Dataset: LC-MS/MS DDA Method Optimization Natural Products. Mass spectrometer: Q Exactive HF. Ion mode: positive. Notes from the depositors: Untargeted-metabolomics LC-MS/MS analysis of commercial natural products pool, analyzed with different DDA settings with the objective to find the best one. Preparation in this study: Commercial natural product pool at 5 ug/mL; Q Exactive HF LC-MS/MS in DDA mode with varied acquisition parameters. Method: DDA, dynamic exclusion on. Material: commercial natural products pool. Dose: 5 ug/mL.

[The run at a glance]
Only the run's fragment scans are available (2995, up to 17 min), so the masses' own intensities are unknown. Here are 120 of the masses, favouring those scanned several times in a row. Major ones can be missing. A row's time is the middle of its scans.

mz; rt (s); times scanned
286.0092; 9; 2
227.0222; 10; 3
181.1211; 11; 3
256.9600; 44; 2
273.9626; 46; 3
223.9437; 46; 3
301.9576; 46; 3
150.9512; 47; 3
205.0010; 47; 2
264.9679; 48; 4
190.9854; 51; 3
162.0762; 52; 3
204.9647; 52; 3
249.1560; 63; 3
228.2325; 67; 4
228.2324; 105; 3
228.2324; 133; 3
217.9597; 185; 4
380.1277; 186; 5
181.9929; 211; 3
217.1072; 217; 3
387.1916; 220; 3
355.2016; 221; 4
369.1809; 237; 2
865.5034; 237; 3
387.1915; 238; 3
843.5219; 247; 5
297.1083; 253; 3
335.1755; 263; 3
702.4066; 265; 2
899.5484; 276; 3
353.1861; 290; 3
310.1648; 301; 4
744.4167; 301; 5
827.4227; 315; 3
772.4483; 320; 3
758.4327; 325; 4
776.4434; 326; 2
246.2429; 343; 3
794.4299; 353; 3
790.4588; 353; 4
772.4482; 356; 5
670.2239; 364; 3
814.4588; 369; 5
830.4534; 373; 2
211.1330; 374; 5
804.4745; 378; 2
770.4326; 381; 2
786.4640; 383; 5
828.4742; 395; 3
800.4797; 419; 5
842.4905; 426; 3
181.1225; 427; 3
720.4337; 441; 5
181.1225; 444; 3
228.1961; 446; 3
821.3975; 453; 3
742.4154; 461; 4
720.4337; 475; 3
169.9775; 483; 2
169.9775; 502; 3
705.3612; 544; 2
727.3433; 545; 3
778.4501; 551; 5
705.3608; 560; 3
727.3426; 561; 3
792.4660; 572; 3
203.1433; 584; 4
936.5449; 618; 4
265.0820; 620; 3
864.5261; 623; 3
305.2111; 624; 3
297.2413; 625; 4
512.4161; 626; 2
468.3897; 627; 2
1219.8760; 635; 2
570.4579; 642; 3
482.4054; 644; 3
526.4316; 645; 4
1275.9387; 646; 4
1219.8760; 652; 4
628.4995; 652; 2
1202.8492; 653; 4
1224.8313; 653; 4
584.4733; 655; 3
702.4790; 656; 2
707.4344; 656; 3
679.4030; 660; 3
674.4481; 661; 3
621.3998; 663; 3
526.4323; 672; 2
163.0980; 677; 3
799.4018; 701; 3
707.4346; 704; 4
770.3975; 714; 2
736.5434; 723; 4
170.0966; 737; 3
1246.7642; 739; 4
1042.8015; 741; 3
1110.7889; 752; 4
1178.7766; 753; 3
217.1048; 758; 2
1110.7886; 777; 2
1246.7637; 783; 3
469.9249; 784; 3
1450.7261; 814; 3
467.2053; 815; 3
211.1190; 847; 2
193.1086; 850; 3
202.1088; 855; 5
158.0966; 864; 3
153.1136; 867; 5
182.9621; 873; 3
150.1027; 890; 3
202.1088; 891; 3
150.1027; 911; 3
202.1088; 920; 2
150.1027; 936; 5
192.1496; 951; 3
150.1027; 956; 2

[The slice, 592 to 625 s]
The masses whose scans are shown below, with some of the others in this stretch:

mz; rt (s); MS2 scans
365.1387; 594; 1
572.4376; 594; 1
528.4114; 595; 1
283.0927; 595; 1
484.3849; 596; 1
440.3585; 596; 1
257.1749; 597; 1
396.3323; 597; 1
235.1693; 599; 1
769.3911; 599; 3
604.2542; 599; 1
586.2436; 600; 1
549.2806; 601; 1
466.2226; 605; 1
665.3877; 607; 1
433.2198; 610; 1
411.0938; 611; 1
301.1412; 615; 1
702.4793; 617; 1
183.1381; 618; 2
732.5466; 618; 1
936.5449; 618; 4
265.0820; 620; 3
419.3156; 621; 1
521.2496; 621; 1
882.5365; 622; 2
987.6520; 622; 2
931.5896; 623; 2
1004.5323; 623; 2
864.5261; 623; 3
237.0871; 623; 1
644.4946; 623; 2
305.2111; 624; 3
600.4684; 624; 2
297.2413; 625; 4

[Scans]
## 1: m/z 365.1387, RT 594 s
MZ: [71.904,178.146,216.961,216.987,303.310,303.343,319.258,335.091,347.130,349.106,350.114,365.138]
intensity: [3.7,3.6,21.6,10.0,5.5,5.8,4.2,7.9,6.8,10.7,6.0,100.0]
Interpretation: The ion is C22H21O5+. A better scan would help confirm this.

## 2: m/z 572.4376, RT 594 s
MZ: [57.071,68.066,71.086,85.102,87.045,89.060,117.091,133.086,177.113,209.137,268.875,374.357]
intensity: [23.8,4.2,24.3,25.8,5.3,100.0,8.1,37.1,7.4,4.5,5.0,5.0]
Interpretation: Tentatively CCCCCCCCCCOCCOCCOCCOCCOCCOCCOCCOCCOCCO or a related isomer (C28H58O10, [M+NH4]+). (p = 0.52)

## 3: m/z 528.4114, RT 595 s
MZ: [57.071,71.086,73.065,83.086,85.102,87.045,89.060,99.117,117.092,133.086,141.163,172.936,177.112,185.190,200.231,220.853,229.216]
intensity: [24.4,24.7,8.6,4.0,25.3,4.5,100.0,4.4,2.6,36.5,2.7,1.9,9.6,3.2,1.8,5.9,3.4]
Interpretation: [M+NH4]+ of C26H54O9; probably CCCCCCCCCCOCCOCCOCCOCCOCCOCCOCCOCCO or a near isomer. (p = 0.71)

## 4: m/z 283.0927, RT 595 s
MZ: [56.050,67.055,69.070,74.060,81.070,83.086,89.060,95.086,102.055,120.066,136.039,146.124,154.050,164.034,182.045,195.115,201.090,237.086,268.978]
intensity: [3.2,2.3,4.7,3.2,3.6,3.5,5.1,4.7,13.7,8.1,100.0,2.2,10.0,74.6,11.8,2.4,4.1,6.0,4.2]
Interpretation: Tentatively N-(3-formamido-2-hydroxybenzoyl)-l-threonine, CC(O)C(NC(=O)c1cccc(NC=O)c1O)C(=O)O or a related isomer (C12H14N2O6, [M+H]+). (p = 0.51).
Structure candidates for C12H14N2O6 [M+H]+, most likely first: N-(3-formamido-2-hydroxybenzoyl)-l-threonine, CC(O)C(NC(=O)c1cccc(NC=O)c1O)C(=O)O, p=0.29 | COC(=O)C(CO)NC(=O)c1cccc(NC=O)c1O, p=0.05 | CC(OC(=O)c1cccc(NC=O)c1O)C(N)C(=O)O (in silico), p=0.04 | none of these, p=0.62

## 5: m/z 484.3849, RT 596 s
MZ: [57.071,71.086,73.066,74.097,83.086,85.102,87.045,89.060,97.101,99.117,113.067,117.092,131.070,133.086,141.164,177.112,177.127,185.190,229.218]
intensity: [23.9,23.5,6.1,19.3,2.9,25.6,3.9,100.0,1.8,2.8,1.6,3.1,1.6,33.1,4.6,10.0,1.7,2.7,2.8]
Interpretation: Assigned product ions: 133.086 C6H13O3+, 89.060 C4H9O2+, 85.102 C6H13+, 57.071 C4H9+. Tentatively CCCCCCCCCCOCCOCCOCCOCCOCCOCCOCCO or a related isomer (C24H50O8, [M+NH4]+). (p = 0.66)

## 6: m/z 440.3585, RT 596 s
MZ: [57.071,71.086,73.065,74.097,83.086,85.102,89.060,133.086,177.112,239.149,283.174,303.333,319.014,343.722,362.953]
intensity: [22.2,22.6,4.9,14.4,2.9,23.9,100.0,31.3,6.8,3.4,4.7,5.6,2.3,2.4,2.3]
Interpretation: Tentatively CCCCCCCCCCOCCOCCOCCOCCOCCOCCO or a related isomer (C22H46O7, [M+NH4]+). (p = 0.62)

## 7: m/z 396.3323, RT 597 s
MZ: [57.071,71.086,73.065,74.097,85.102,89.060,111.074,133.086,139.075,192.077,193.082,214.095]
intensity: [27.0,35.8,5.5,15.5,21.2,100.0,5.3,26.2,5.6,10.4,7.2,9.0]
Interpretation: Fragments: 139.075 C8H11O2+, 133.086 C6H13O3+, 89.060 C4H9O2+, 85.102 C6H13+, 71.086 C5H11+, 57.071 C4H9+. Tentatively 2-[2-[2-[2-(2-decoxyethoxy)ethoxy]ethoxy]ethoxy]ethanol, CCCCCCCCCCOCCOCCOCCOCCOCCO or a related isomer (C20H42O6, [M+NH4]+). (p = 0.62)

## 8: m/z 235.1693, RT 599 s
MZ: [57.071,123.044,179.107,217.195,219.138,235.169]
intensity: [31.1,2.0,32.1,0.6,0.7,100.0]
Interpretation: Fragments: 179.107 C11H15O2+, 123.044 C7H7O2+, 57.071 C4H9+. [M+H]+ of C15H22O2; best candidate, uncertain: 3,5-Ditert-butyl-4-hydroxybenzaldehyde, CC(C)(C)c1cc(C=O)cc(C(C)(C)C)c1O. (p = 0.59).
Structure candidates for C15H22O2 [M+H]+, most likely first: 3,5-Ditert-butyl-4-hydroxybenzaldehyde, CC(C)(C)c1cc(C=O)cc(C(C)(C)C)c1O, p=0.59 | 3,5-Di-tert-butylsalicylaldehyde, CC(C)(C)c1cc(C=O)c(O)c(C(C)(C)C)c1, p=0.06 | none of these, p=0.35

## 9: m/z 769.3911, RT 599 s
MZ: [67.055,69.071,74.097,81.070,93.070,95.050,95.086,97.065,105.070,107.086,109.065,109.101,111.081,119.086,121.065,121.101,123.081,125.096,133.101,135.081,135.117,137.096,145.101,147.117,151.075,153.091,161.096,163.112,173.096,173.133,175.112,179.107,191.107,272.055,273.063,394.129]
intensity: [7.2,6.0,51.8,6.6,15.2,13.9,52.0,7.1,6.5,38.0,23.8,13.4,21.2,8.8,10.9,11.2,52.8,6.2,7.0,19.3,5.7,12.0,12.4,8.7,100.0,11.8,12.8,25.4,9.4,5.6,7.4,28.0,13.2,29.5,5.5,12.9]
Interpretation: Fragments: 272.055 C14H10NO5+, 151.075 C9H11O2+, 123.081 C8H11O+, 107.086 C8H11+, 95.086 C7H11+, 74.097 C4H12N+. Ion C41H57N2O12+, likely [M+H]+ of C41H56N2O12; structure open. (p = 0.86).
Structure candidates for C41H56N2O12 [M+H]+, most likely first: CCN(CC)C(=O)COc1cc2c(O)c3c(O)c(C)c4c(c13)C(=O)C(C)(OC=CC(OC)C(C)C(O)C(C)C(O)C(C)C(O)C(C)C=CC=C(C)C(=O)N2)O4, p=0.29 | CCCNCc1c2c(O)c3c(O)c(C)c4c(c3c1O)C(=O)C(C)(OC=CC(OC)C(C)C(OC(C)=O)C(C)C(O)C(C)C(O)C(C)C=CC=C(C)C(=O)N2)O4, p=0.07 | none of these, p=0.64

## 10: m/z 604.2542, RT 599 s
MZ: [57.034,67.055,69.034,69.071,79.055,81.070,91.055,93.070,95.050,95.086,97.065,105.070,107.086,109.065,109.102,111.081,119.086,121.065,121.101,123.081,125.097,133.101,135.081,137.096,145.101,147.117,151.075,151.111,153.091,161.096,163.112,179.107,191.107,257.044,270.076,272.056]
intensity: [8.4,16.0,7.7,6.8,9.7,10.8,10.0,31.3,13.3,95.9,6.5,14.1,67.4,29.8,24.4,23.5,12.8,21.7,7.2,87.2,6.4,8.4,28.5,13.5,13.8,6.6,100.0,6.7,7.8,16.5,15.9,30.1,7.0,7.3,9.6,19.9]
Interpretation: Tentative composition C34H38NO9+. (p = 0.59).
Structure candidates for C34H41NO11 [M+H-2H2O]+, most likely first: Demethyl-desacetyl-rifamycin S, CC1=CC=CC(C)C(O)C(C)C(O)C(C)C(O)C(C)C(O)C=COC2(C)Oc3c(C)c(O)c4c(c3C2=O)C(=O)C=C(NC1=O)C4=O, p=0.10 | none of these, p=0.90

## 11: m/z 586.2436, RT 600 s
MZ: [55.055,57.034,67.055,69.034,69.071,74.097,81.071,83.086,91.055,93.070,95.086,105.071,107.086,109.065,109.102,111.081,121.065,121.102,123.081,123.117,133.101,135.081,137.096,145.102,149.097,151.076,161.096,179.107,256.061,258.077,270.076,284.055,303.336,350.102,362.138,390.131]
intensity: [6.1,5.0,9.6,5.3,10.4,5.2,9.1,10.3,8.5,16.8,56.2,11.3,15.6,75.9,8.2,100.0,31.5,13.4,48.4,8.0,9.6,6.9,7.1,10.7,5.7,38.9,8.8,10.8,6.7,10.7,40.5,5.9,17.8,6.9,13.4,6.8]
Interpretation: Formula candidates: C34H36NO8+, score 0.76. The first would be C34H35NO8 as [M+H]+. Assuming C34H36NO8+: fragment formulas: 111.081 C7H11O+, 109.065 C7H9O+, 95.086 C7H11+.

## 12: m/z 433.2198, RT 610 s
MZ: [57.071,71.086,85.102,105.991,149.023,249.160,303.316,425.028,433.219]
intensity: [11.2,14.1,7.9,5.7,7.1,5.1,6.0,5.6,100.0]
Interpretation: Tentative composition C22H34NaO7+. A better scan would help confirm this. (p = 0.81)

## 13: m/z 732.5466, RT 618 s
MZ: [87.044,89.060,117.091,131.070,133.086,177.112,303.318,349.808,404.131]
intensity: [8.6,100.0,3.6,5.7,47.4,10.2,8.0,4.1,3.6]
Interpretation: Tentatively CCCCCCCCCCCCOCCOCCOCCOCCOCCOCCOCCOCCOCCOCCOCCOCCO or a related isomer (C36H74O13, [M+NH4]+). (p = 0.52)

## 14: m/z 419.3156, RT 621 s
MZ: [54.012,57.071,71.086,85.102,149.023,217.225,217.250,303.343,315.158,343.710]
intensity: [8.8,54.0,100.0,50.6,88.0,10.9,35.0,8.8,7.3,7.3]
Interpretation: Ion C26H43O4+, likely [M+H]+ of C26H42O4; structure open. (p = 0.95)

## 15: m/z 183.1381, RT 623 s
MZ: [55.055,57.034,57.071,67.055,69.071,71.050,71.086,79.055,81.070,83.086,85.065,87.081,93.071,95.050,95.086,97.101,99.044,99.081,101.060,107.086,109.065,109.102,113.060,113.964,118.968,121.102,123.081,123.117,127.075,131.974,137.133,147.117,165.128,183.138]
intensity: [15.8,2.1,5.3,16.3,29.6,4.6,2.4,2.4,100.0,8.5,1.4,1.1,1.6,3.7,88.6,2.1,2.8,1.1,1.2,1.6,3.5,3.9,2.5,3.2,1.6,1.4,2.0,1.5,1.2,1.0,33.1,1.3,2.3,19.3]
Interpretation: Ion C11H19O2+, likely [M+H]+ of C11H18O2; structure open. (p = 0.85)

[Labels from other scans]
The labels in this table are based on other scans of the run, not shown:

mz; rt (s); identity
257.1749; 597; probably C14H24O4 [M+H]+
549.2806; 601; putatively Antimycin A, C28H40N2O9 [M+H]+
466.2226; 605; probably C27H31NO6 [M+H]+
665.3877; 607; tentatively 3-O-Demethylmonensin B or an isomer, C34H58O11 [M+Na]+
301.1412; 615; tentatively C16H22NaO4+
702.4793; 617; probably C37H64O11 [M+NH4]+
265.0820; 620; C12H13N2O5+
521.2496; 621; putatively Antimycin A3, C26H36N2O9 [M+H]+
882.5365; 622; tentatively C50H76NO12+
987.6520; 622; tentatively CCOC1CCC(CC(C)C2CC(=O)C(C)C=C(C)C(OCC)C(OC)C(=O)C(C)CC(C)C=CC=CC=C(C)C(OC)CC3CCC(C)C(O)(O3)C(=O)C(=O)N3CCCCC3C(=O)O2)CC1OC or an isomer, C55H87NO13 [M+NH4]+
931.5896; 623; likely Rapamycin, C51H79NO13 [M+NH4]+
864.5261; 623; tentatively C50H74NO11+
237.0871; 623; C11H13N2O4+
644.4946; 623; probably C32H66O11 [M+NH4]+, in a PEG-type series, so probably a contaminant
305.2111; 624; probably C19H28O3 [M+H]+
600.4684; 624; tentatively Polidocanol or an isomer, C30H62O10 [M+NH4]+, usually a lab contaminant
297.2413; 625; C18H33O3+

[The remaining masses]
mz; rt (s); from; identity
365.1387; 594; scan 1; probably C22H21O5+
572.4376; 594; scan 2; tentatively CCCCCCCCCCOCCOCCOCCOCCOCCOCCOCCOCCOCCO or an isomer, C28H58O10 [M+NH4]+, usually a lab contaminant
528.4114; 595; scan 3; likely CCCCCCCCCCOCCOCCOCCOCCOCCOCCOCCOCCO or an isomer, C26H54O9 [M+NH4]+, usually a lab contaminant
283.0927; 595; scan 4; tentatively N-(3-formamido-2-hydroxybenzoyl)-l-threonine or an isomer, C12H14N2O6 [M+H]+
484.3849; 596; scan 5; tentatively CCCCCCCCCCOCCOCCOCCOCCOCCOCCOCCO or an isomer, C24H50O8 [M+NH4]+, usually a lab contaminant
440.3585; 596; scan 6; tentatively CCCCCCCCCCOCCOCCOCCOCCOCCOCCO or an isomer, C22H46O7 [M+NH4]+, usually a lab contaminant
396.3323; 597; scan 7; tentatively 2-[2-[2-[2-(2-decoxyethoxy)ethoxy]ethoxy]ethoxy]ethanol or an isomer, C20H42O6 [M+NH4]+, usually a lab contaminant
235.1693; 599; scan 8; tentatively 3,5-Ditert-butyl-4-hydroxybenzaldehyde, C15H22O2 [M+H]+, usually a lab contaminant
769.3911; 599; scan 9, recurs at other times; probably C41H56N2O12 [M+H]+ (perhaps background, or a peak's tail)
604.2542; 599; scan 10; tentatively C34H38NO9+
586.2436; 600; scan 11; not assigned
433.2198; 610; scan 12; tentatively C22H34NaO7+
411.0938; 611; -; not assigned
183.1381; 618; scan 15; probably C11H18O2 [M+H]+
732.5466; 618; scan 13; tentatively CCCCCCCCCCCCOCCOCCOCCOCCOCCOCCOCCOCCOCCOCCOCCOCCO or an isomer, C36H74O13 [M+NH4]+, usually a lab contaminant
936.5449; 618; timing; probably [M+Na]+ of the molecule that gives 931.5896 (likely Rapamycin)
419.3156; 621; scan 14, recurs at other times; probably C26H42O4 [M+H]+ (perhaps background, or a peak's tail)
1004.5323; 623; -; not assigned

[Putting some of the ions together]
- At 623 s, 2 masses probably come from one molecule, likely Rapamycin (C51H79NO13): 931.5896 [M+NH4]+ and 936.5449 [M+Na]+.